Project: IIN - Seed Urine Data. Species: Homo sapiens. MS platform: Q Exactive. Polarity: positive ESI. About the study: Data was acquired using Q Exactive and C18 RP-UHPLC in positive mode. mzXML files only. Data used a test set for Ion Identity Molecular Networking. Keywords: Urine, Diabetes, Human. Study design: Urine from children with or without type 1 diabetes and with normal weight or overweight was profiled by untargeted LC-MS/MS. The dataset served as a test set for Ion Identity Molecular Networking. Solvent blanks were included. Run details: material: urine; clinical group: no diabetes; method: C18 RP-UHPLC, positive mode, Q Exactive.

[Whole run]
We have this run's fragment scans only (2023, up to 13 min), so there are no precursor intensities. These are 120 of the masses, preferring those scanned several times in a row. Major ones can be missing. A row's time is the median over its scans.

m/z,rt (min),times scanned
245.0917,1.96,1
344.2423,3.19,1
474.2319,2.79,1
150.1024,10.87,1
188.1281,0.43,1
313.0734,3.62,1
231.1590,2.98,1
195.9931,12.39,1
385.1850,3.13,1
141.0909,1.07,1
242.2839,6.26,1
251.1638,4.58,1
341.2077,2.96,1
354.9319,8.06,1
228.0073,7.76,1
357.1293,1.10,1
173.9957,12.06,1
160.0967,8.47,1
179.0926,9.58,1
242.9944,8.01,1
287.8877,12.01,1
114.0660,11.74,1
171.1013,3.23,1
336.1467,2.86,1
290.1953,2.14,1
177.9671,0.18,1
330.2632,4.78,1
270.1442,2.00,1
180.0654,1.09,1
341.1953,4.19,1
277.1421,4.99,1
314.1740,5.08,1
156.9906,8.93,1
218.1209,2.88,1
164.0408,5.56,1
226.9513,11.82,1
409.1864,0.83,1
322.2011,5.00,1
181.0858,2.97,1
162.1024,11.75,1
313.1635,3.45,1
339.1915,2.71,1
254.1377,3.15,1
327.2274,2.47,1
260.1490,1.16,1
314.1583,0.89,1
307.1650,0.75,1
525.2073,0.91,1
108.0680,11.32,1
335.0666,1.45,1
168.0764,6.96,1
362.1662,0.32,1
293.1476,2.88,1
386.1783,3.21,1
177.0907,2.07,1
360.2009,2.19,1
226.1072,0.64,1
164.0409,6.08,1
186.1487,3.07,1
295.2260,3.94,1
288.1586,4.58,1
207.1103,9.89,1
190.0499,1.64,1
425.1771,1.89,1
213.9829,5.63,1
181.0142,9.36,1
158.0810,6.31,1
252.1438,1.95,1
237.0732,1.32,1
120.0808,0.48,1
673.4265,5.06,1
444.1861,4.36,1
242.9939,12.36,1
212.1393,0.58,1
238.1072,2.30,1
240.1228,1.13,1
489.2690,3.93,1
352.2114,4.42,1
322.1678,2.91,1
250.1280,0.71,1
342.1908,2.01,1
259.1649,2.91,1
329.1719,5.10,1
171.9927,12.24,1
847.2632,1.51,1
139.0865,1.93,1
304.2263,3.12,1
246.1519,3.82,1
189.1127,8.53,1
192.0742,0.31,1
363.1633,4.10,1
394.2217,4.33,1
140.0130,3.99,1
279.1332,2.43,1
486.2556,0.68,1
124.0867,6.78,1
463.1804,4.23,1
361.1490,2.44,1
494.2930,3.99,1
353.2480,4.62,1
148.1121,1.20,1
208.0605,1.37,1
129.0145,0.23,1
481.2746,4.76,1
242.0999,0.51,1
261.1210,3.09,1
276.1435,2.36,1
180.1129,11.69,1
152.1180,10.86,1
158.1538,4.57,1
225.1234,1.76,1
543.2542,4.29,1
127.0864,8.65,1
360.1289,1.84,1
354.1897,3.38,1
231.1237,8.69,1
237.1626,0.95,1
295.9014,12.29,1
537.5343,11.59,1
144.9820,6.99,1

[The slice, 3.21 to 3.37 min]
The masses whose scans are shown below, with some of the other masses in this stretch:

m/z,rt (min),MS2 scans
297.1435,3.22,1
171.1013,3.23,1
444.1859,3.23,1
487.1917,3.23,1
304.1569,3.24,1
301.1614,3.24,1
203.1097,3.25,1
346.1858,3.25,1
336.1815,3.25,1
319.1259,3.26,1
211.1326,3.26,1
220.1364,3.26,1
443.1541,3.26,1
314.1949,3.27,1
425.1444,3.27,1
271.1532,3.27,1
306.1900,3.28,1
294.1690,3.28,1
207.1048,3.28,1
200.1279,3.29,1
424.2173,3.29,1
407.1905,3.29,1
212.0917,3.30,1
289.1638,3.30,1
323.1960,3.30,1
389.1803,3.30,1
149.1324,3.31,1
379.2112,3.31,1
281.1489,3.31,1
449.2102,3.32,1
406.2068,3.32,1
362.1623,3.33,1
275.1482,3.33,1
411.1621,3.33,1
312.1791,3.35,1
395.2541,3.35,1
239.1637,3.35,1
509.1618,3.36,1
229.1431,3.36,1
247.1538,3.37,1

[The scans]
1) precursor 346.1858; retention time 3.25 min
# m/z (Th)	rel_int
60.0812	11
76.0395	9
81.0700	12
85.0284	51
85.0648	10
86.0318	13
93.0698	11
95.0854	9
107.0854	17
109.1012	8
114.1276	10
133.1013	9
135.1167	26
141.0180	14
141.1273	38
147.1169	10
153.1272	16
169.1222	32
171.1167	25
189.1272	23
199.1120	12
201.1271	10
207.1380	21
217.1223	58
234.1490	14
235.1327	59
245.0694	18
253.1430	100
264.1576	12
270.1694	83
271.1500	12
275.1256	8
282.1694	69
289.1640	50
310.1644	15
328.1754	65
Ion formula C16H28NO7+; adduct and structure open. (p = 0.99).
Assigned peaks: m/z 60.0812 C3H10N+; m/z 76.0395 C2H6NO2+; m/z 81.0700 C6H9+; m/z 85.0284 C4H5O2+; m/z 85.0648 C5H9O+; m/z 93.0698 C7H9+; m/z 95.0854 C7H11+; m/z 107.0854 C8H11+; m/z 109.1012 C8H13+; m/z 114.1276 C7H16N+; m/z 133.1013 C10H13+; m/z 135.1167 C10H15+; m/z 141.0180 C6H5O4+; m/z 141.1273 C9H17O+; m/z 147.1169 C11H15+; m/z 153.1272 C10H17O+; m/z 169.1222 C10H17O2+; m/z 171.1167 C13H15+; m/z 189.1272 C13H17O+; m/z 199.1120 C14H15O+; m/z 201.1271 C14H17O+; m/z 207.1380 C13H19O2+; m/z 217.1223 C14H17O2+; m/z 234.1490 C14H20NO2+; m/z 235.1327 C14H19O3+; m/z 253.1430 C14H21O4+; m/z 270.1694 C14H24NO4+; m/z 282.1694 C15H24NO4+; m/z 289.1640 C14H25O6+; m/z 310.1644 C16H24NO5+; m/z 328.1754 C16H26NO6+

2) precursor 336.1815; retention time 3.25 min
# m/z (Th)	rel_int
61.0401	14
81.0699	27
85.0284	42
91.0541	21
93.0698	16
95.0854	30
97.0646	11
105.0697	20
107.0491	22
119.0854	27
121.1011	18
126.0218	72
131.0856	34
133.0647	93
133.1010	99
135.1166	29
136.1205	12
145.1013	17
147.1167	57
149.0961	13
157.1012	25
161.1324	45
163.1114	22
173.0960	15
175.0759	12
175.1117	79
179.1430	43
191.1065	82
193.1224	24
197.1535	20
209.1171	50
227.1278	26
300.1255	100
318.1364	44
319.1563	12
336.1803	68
Ion formula C18H26NO5+; adduct and structure open. (p = 0.97).
Assigned peaks: m/z 81.0699 C6H9+; m/z 85.0284 C4H5O2+; m/z 91.0541 C7H7+; m/z 93.0698 C7H9+; m/z 95.0854 C7H11+; m/z 97.0646 C6H9O+; m/z 105.0697 C8H9+; m/z 107.0491 C7H7O+; m/z 119.0854 C9H11+; m/z 121.1011 C9H13+; m/z 131.0856 C10H11+; m/z 133.0647 C9H9O+; m/z 133.1010 C10H13+; m/z 135.1166 C10H15+; m/z 145.1013 C11H13+; m/z 147.1167 C11H15+; m/z 149.0961 C10H13O+; m/z 157.1012 C12H13+; m/z 161.1324 C12H17+; m/z 163.1114 C11H15O+; m/z 173.0960 C12H13O+; m/z 175.0759 C11H11O2+; m/z 175.1117 C12H15O+; m/z 179.1430 C12H19O+; m/z 191.1065 C12H15O2+; m/z 193.1224 C12H17O2+; m/z 197.1535 C12H21O2+; m/z 209.1171 C12H17O3+; m/z 227.1278 C12H19O4+; m/z 336.1803 C18H26NO5+ precursor

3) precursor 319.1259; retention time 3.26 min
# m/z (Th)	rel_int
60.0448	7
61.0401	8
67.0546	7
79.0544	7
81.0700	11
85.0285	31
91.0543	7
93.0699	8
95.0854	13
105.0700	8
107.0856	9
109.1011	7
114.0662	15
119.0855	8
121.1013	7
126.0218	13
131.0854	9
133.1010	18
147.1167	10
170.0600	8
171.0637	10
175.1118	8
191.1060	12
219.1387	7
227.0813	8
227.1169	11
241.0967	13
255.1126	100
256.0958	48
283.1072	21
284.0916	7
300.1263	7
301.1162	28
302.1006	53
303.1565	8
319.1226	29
C14H20N2NaO5+; most likely C14H20N2O5 as [M+Na]+. No structure assigned. A better scan would help confirm this. (p = 0.74).
Assigned peaks: m/z 60.0448 C2H6NO+; m/z 67.0546 C5H7+; m/z 79.0544 C6H7+; m/z 81.0700 C6H9+; m/z 85.0285 C4H5O2+; m/z 91.0543 C7H7+; m/z 93.0699 C7H9+; m/z 95.0854 C7H11+; m/z 105.0700 C8H9+; m/z 107.0856 C8H11+; m/z 109.1011 C8H13+; m/z 119.0855 C9H11+; m/z 121.1013 C9H13+; m/z 131.0854 C10H11+; m/z 133.1010 C10H13+; m/z 147.1167 C11H15+; m/z 170.0600 C11H8NO+; m/z 171.0637 C6H12NaO4+; m/z 175.1118 C12H15O+; m/z 191.1060 C12H15O2+; m/z 227.0813 C13H11N2O2+; m/z 227.1169 C14H15N2O+; m/z 241.0967 C14H13N2O2+; m/z 301.1162 C14H18N2NaO4+; m/z 302.1006 C14H17NNaO5+; m/z 319.1226 C14H20N2NaO5+ precursor

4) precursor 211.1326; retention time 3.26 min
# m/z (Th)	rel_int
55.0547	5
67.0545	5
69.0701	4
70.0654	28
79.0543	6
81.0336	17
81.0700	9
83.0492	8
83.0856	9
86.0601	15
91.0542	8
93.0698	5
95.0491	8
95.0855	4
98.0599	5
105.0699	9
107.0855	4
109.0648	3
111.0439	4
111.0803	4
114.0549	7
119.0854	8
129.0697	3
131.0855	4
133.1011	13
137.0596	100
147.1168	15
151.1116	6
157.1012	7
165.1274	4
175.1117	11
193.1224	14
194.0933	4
Level 4: C12H19O3+.
Assigned peaks: m/z 55.0547 C4H7+; m/z 67.0545 C5H7+; m/z 79.0543 C6H7+; m/z 81.0336 C5H5O+; m/z 81.0700 C6H9+; m/z 83.0492 C5H7O+; m/z 83.0856 C6H11+; m/z 91.0542 C7H7+; m/z 93.0698 C7H9+; m/z 95.0491 C6H7O+; m/z 95.0855 C7H11+; m/z 105.0699 C8H9+; m/z 119.0854 C9H11+; m/z 131.0855 C10H11+; m/z 133.1011 C10H13+; m/z 137.0596 C8H9O2+; m/z 147.1168 C11H15+; m/z 151.1116 C10H15O+; m/z 157.1012 C12H13+; m/z 175.1117 C12H15O+; m/z 193.1224 C12H17O2+

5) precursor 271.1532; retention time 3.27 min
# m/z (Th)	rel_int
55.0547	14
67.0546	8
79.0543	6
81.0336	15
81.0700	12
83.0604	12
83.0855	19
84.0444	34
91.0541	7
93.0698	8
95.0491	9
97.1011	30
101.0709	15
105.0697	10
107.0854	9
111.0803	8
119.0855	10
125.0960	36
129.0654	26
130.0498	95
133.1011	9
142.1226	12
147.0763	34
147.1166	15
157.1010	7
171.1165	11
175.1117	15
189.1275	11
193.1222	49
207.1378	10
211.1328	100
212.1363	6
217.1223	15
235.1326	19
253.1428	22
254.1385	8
Ion formula C14H23O5+; adduct and structure open. Another ion of the same compound would help confirm this. (p = 0.93).
Assigned peaks: m/z 55.0547 C4H7+; m/z 67.0546 C5H7+; m/z 79.0543 C6H7+; m/z 81.0336 C5H5O+; m/z 81.0700 C6H9+; m/z 83.0855 C6H11+; m/z 91.0541 C7H7+; m/z 93.0698 C7H9+; m/z 95.0491 C6H7O+; m/z 97.1011 C7H13+; m/z 105.0697 C8H9+; m/z 107.0854 C8H11+; m/z 111.0803 C7H11O+; m/z 119.0855 C9H11+; m/z 125.0960 C8H13O+; m/z 133.1011 C10H13+; m/z 147.1166 C11H15+; m/z 157.1010 C12H13+; m/z 171.1165 C13H15+; m/z 175.1117 C12H15O+; m/z 189.1275 C13H17O+; m/z 193.1222 C12H17O2+; m/z 207.1378 C13H19O2+; m/z 211.1328 C12H19O3+; m/z 217.1223 C14H17O2+; m/z 235.1326 C14H19O3+; m/z 253.1428 C14H21O4+

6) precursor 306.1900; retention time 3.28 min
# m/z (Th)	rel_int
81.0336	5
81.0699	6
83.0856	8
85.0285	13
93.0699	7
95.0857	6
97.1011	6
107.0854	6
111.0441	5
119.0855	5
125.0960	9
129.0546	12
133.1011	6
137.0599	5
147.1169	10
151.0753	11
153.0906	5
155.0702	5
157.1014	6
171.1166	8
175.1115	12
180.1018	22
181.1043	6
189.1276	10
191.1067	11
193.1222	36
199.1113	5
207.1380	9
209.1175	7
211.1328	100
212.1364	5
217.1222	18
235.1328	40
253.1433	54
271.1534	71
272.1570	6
Tentative composition C14H28NO6+. (p = 0.56).
Assigned peaks: m/z 81.0336 C5H5O+; m/z 81.0699 C6H9+; m/z 83.0856 C6H11+; m/z 85.0285 C4H5O2+; m/z 93.0699 C7H9+; m/z 95.0857 C7H11+; m/z 97.1011 C7H13+; m/z 107.0854 C8H11+; m/z 111.0441 C6H7O2+; m/z 119.0855 C9H11+; m/z 125.0960 C8H13O+; m/z 129.0546 C6H9O3+; m/z 133.1011 C10H13+; m/z 137.0599 C8H9O2+; m/z 147.1169 C11H15+; m/z 151.0753 C9H11O2+; m/z 153.0906 C9H13O2+; m/z 155.0702 C8H11O3+; m/z 157.1014 C12H13+; m/z 171.1166 C13H15+; m/z 175.1115 C12H15O+; m/z 189.1276 C13H17O+; m/z 191.1067 C12H15O2+; m/z 193.1222 C12H17O2+; m/z 207.1380 C13H19O2+; m/z 209.1175 C12H17O3+; m/z 211.1328 C12H19O3+; m/z 217.1222 C14H17O2+; m/z 235.1328 C14H19O3+; m/z 253.1433 C14H21O4+; m/z 271.1534 C14H23O5+

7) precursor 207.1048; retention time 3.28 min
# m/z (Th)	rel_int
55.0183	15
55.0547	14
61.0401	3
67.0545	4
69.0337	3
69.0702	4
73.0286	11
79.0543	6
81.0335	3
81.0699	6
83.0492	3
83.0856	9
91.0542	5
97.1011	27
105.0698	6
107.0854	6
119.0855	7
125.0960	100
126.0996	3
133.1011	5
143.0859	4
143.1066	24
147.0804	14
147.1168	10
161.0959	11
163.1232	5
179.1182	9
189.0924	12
C9H19O3S+; most likely C9H18O3S as [M+H]+. No structure assigned. (p = 0.95).
Assigned peaks: m/z 55.0183 C3H3O+; m/z 55.0547 C4H7+; m/z 67.0545 C5H7+; m/z 73.0286 C3H5O2+; m/z 79.0543 C6H7+; m/z 81.0699 C6H9+; m/z 83.0856 C6H11+; m/z 91.0542 C7H7+; m/z 97.1011 C7H13+; m/z 105.0698 C8H9+; m/z 107.0854 C8H11+; m/z 119.0855 C9H11+; m/z 125.0960 C8H13O+; m/z 143.1066 C8H15O2+
Candidates for C9H18O3S [M+H]+, with the chance of each: C[S+]([O-])CCCCCCCC(=O)O (in silico) (0.12); other (0.88)

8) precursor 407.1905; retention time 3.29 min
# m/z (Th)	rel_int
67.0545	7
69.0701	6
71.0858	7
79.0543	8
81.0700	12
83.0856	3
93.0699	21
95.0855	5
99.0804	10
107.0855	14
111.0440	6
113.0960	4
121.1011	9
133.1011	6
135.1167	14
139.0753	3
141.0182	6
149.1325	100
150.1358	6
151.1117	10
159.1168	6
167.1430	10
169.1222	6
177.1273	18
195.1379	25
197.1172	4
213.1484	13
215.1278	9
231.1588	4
Ion formula C18H31O10+; adduct and structure open. (p = 0.99).
Assigned peaks: m/z 67.0545 C5H7+; m/z 69.0701 C5H9+; m/z 71.0858 C5H11+; m/z 79.0543 C6H7+; m/z 81.0700 C6H9+; m/z 93.0699 C7H9+; m/z 95.0855 C7H11+; m/z 99.0804 C6H11O+; m/z 107.0855 C8H11+; m/z 111.0440 C6H7O2+; m/z 113.0960 C7H13O+; m/z 121.1011 C9H13+; m/z 133.1011 C10H13+; m/z 135.1167 C10H15+; m/z 141.0182 C6H5O4+; m/z 149.1325 C11H17+; m/z 151.1117 C10H15O+; m/z 159.1168 C12H15+; m/z 167.1430 C11H19O+; m/z 169.1222 C10H17O2+; m/z 177.1273 C12H17O+; m/z 195.1379 C12H19O2+; m/z 213.1484 C12H21O3+; m/z 215.1278 C11H19O4+

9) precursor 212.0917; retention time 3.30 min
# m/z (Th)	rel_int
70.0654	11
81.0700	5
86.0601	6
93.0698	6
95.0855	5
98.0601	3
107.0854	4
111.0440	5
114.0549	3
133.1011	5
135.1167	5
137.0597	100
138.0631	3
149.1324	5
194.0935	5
C10H14NO4+; most likely C10H13NO4 as [M+H]+. No structure assigned. (p = 0.83).
Assigned peaks: m/z 70.0654 C4H8N+; m/z 81.0700 C6H9+; m/z 86.0601 C4H8NO+; m/z 93.0698 C7H9+; m/z 95.0855 C7H11+; m/z 111.0440 C6H7O2+; m/z 137.0597 C8H9O2+
Candidates for C10H13NO4 [M+H]+, with the chance of each: 2-[(4-hydroxy-3-methoxyphenyl)methylamino]acetic acid, COc1cc(CNCC(=O)O)ccc1O (0.13); other (0.87)

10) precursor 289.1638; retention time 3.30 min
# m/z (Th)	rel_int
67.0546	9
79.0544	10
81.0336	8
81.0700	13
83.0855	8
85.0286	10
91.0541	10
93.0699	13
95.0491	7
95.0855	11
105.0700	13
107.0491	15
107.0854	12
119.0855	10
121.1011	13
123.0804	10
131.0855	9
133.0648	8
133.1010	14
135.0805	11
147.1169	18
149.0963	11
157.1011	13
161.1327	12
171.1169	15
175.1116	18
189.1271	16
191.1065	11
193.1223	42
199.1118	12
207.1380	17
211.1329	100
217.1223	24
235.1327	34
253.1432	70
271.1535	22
Ion formula C14H25O6+; adduct and structure open. (p = 0.99).
Assigned peaks: m/z 67.0546 C5H7+; m/z 79.0544 C6H7+; m/z 81.0336 C5H5O+; m/z 81.0700 C6H9+; m/z 83.0855 C6H11+; m/z 85.0286 C4H5O2+; m/z 91.0541 C7H7+; m/z 93.0699 C7H9+; m/z 95.0491 C6H7O+; m/z 95.0855 C7H11+; m/z 105.0700 C8H9+; m/z 107.0491 C7H7O+; m/z 107.0854 C8H11+; m/z 119.0855 C9H11+; m/z 121.1011 C9H13+; m/z 123.0804 C8H11O+; m/z 131.0855 C10H11+; m/z 133.0648 C9H9O+; m/z 133.1010 C10H13+; m/z 135.0805 C9H11O+; m/z 147.1169 C11H15+; m/z 149.0963 C10H13O+; m/z 157.1011 C12H13+; m/z 161.1327 C12H17+; m/z 171.1169 C13H15+; m/z 175.1116 C12H15O+; m/z 189.1271 C13H17O+; m/z 191.1065 C12H15O2+; m/z 193.1223 C12H17O2+; m/z 199.1118 C14H15O+; m/z 207.1380 C13H19O2+; m/z 211.1329 C12H19O3+; m/z 217.1223 C14H17O2+; m/z 235.1327 C14H19O3+; m/z 253.1432 C14H21O4+; m/z 271.1535 C14H23O5+

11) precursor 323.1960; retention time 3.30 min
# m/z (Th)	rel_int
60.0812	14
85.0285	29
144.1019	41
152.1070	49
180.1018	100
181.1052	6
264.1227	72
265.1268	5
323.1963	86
C17H27N2O4+; most likely C17H26N2O4 as [M+H]+. No structure assigned. (p = 0.80).
Assigned peaks: m/z 60.0812 C3H10N+; m/z 85.0285 C4H5O2+; m/z 144.1019 C7H14NO2+; m/z 152.1070 C9H14NO+; m/z 180.1018 C10H14NO2+; m/z 264.1227 C14H18NO4+; m/z 323.1963 C17H27N2O4+ precursor
Candidates for C17H26N2O4 [M+H]+, with the chance of each: CCCCc1ccc(C(=O)OC(CC(=O)[O-])C[N+](C)(C)C)nc1 (in silico) (0.17); other (0.83)

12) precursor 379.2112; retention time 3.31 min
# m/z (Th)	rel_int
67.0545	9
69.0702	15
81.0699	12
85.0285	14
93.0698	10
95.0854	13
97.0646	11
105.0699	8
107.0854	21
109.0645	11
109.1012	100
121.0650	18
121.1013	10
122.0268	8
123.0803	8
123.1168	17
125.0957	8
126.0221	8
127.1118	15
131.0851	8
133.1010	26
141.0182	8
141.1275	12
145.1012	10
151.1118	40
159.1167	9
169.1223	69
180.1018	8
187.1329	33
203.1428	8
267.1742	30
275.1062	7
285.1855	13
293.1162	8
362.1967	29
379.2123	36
C21H31O6+; most likely C21H30O6 as [M+H]+. No structure assigned. (p = 0.74).
Assigned peaks: m/z 67.0545 C5H7+; m/z 69.0702 C5H9+; m/z 81.0699 C6H9+; m/z 85.0285 C4H5O2+; m/z 93.0698 C7H9+; m/z 95.0854 C7H11+; m/z 97.0646 C6H9O+; m/z 105.0699 C8H9+; m/z 107.0854 C8H11+; m/z 109.0645 C7H9O+; m/z 109.1012 C8H13+; m/z 121.0650 C8H9O+; m/z 121.1013 C9H13+; m/z 123.0803 C8H11O+; m/z 123.1168 C9H15+; m/z 125.0957 C8H13O+; m/z 127.1118 C8H15O+; m/z 131.0851 C10H11+; m/z 133.1010 C10H13+; m/z 141.0182 C6H5O4+; m/z 141.1275 C9H17O+; m/z 145.1012 C11H13+; m/z 151.1118 C10H15O+; m/z 159.1167 C12H15+; m/z 169.1223 C10H17O2+; m/z 187.1329 C10H19O3+; m/z 203.1428 C14H19O+; m/z 267.1742 C19H23O+; m/z 285.1855 C19H25O2+; m/z 379.2123 C21H31O6+ precursor

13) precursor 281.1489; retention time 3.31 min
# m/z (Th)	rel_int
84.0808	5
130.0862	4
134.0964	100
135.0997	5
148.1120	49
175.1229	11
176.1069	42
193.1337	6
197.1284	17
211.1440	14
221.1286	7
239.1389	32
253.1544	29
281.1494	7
C14H21N2O4+; most likely C14H20N2O4 as [M+H]+. No structure assigned. (p = 0.72).
Assigned peaks: m/z 84.0808 C5H10N+; m/z 134.0964 C9H12N+; m/z 148.1120 C10H14N+; m/z 175.1229 C11H15N2+; m/z 176.1069 C11H14NO+; m/z 193.1337 C11H17N2O+; m/z 197.1284 C10H17N2O2+; m/z 211.1440 C11H19N2O2+; m/z 221.1286 C12H17N2O2+; m/z 239.1389 C12H19N2O3+; m/z 253.1544 C13H21N2O3+; m/z 281.1494 C14H21N2O4+ precursor
Candidates for C14H20N2O4 [M+H]+, with the chance of each: CC(=O)NC(CCCCn1c(C)ccc1C=O)C(=O)O (in silico) (0.14); CC(=O)NC1C=CC(CCC(NC(C)=O)C(=O)O)C=C1 (0.09); CC(=O)NC(CCCCn1cccc1C(C)=O)C(=O)O (in silico) (0.04); other (0.73)

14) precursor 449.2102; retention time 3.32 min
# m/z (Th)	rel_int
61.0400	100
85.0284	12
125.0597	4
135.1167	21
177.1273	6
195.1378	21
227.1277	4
By mass alone: 135.1167 C10H15+, 85.0284 C4H5O2+. Tentative formulas, best first: C23H33N2O5S+, score 0.29.

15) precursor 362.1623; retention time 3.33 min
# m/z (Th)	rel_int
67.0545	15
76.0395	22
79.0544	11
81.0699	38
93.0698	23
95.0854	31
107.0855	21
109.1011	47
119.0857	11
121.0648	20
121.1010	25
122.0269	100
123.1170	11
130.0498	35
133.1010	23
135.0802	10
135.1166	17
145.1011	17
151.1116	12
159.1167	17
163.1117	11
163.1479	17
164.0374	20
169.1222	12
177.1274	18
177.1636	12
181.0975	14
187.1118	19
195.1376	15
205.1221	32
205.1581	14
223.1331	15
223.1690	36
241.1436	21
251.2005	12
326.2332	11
C16H28NO6S+; most likely C16H27NO6S as [M+H]+. No structure assigned. (p = 0.87).
Assigned peaks: m/z 67.0545 C5H7+; m/z 76.0395 C2H6NO2+; m/z 79.0544 C6H7+; m/z 81.0699 C6H9+; m/z 93.0698 C7H9+; m/z 95.0854 C7H11+; m/z 107.0855 C8H11+; m/z 109.1011 C8H13+; m/z 119.0857 C9H11+; m/z 121.0648 C8H9O+; m/z 121.1010 C9H13+; m/z 122.0269 C3H8NO2S+; m/z 123.1170 C9H15+; m/z 130.0498 C5H8NO3+; m/z 133.1010 C10H13+; m/z 135.0802 C9H11O+; m/z 135.1166 C10H15+; m/z 145.1011 C11H13+; m/z 151.1116 C10H15O+; m/z 159.1167 C12H15+; m/z 163.1117 C11H15O+; m/z 163.1479 C12H19+; m/z 164.0374 C5H10NO3S+; m/z 169.1222 C10H17O2+; m/z 177.1274 C12H17O+; m/z 177.1636 C13H21+; m/z 187.1118 C13H15O+; m/z 195.1376 C12H19O2+; m/z 205.1221 C13H17O2+; m/z 205.1581 C14H21O+; m/z 223.1331 C13H19O3+; m/z 223.1690 C14H23O2+; m/z 241.1436 C13H21O4+

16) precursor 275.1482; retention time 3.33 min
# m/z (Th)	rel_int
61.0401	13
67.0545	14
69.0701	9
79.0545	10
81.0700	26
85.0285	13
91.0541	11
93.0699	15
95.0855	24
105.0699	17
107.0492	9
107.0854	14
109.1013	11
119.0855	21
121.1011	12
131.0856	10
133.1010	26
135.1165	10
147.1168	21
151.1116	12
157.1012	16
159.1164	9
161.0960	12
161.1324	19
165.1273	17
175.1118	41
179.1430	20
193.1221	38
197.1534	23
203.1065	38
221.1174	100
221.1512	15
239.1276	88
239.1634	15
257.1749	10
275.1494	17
C13H23O6+; most likely C13H22O6 as [M+H]+. No structure assigned. (p = 0.78).
Assigned peaks: m/z 67.0545 C5H7+; m/z 69.0701 C5H9+; m/z 79.0545 C6H7+; m/z 81.0700 C6H9+; m/z 85.0285 C4H5O2+; m/z 91.0541 C7H7+; m/z 93.0699 C7H9+; m/z 95.0855 C7H11+; m/z 105.0699 C8H9+; m/z 107.0492 C7H7O+; m/z 107.0854 C8H11+; m/z 109.1013 C8H13+; m/z 119.0855 C9H11+; m/z 121.1011 C9H13+; m/z 131.0856 C10H11+; m/z 133.1010 C10H13+; m/z 135.1165 C10H15+; m/z 147.1168 C11H15+; m/z 151.1116 C10H15O+; m/z 157.1012 C12H13+; m/z 159.1164 C12H15+; m/z 161.0960 C11H13O+; m/z 161.1324 C12H17+; m/z 165.1273 C11H17O+; m/z 175.1118 C12H15O+; m/z 179.1430 C12H19O+; m/z 193.1221 C12H17O2+; m/z 197.1534 C12H21O2+; m/z 203.1065 C13H15O2+; m/z 221.1174 C13H17O3+; m/z 239.1276 C13H19O4+; m/z 275.1494 C13H23O6+ precursor

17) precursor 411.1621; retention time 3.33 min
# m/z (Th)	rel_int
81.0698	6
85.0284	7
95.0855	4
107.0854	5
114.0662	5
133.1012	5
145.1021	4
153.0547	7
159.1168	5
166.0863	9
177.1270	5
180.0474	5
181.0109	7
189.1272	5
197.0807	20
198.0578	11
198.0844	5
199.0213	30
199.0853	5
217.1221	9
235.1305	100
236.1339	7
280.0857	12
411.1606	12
C18H28NaO9+; most likely C18H28O9 as [M+Na]+. No structure assigned. (p = 0.94).
Assigned peaks: m/z 81.0698 C6H9+; m/z 85.0284 C4H5O2+; m/z 95.0855 C7H11+; m/z 107.0854 C8H11+; m/z 133.1012 C10H13+; m/z 153.0547 C8H9O3+; m/z 159.1168 C12H15+; m/z 177.1270 C12H17O+; m/z 181.0109 C6H6NaO5+; m/z 189.1272 C13H17O+; m/z 197.0807 C10H13O4+; m/z 199.0213 C6H8NaO6+; m/z 217.1221 C14H17O2+; m/z 235.1305 C12H20NaO3+; m/z 411.1606 C18H28NaO9+ precursor

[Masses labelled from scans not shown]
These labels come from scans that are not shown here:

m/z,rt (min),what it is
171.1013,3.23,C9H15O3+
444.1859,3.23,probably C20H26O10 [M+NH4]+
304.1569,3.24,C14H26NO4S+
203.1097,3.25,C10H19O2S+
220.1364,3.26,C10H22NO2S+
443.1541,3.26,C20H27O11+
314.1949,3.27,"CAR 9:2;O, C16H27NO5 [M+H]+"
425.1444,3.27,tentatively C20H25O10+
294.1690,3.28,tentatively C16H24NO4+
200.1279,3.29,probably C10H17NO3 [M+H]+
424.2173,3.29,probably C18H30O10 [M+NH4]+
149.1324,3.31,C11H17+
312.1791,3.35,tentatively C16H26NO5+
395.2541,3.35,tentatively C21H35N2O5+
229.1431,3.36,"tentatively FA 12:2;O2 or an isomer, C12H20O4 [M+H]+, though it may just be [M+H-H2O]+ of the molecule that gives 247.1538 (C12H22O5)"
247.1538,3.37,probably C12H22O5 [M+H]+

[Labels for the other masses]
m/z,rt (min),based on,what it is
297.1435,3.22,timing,probably [M+H]+ of the molecule that gives 319.1259 (C14H20N2O5)
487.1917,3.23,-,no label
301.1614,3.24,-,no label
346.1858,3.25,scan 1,C16H28NO7+
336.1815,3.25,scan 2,C18H26NO5+
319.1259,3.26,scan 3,probably C14H20N2O5 [M+Na]+
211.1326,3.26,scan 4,C12H19O3+
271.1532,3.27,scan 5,probably C14H23O5+
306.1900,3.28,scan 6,tentatively C14H28NO6+
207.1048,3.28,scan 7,probably C9H18O3S [M+H]+
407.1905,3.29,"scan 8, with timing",probably [M+H]+ of the molecule that gives 424.2173 (C18H30O10)
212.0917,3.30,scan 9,probably C10H13NO4 [M+H]+
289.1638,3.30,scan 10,C14H25O6+
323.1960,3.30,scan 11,probably C17H26N2O4 [M+H]+
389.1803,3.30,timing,probably [M+H]+ of the molecule that gives 411.1621 (C18H28O9)
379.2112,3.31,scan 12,probably C21H30O6 [M+H]+
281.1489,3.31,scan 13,probably C14H20N2O4 [M+H]+
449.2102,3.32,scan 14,no label
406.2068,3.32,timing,probably [M+NH4]+ of the molecule that gives 411.1621 (C18H28O9)
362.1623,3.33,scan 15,probably C16H27NO6S [M+H]+
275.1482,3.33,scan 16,probably C13H22O6 [M+H]+
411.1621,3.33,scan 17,probably C18H28O9 [M+Na]+
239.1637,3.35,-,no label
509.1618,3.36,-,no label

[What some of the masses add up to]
- At 3.26 min, 2 masses probably come from one molecule, C14H20N2O5: 319.1259 [M+Na]+ and 297.1435 [M+H]+.
- At 3.29 min, 2 masses probably come from one molecule, C18H30O10: 424.2173 [M+NH4]+ and 407.1905 [M+H]+.
- At 3.33 min, 3 masses probably come from one molecule, C18H28O9: 411.1621 [M+Na]+, 389.1803 [M+H]+ and 406.2068 [M+NH4]+.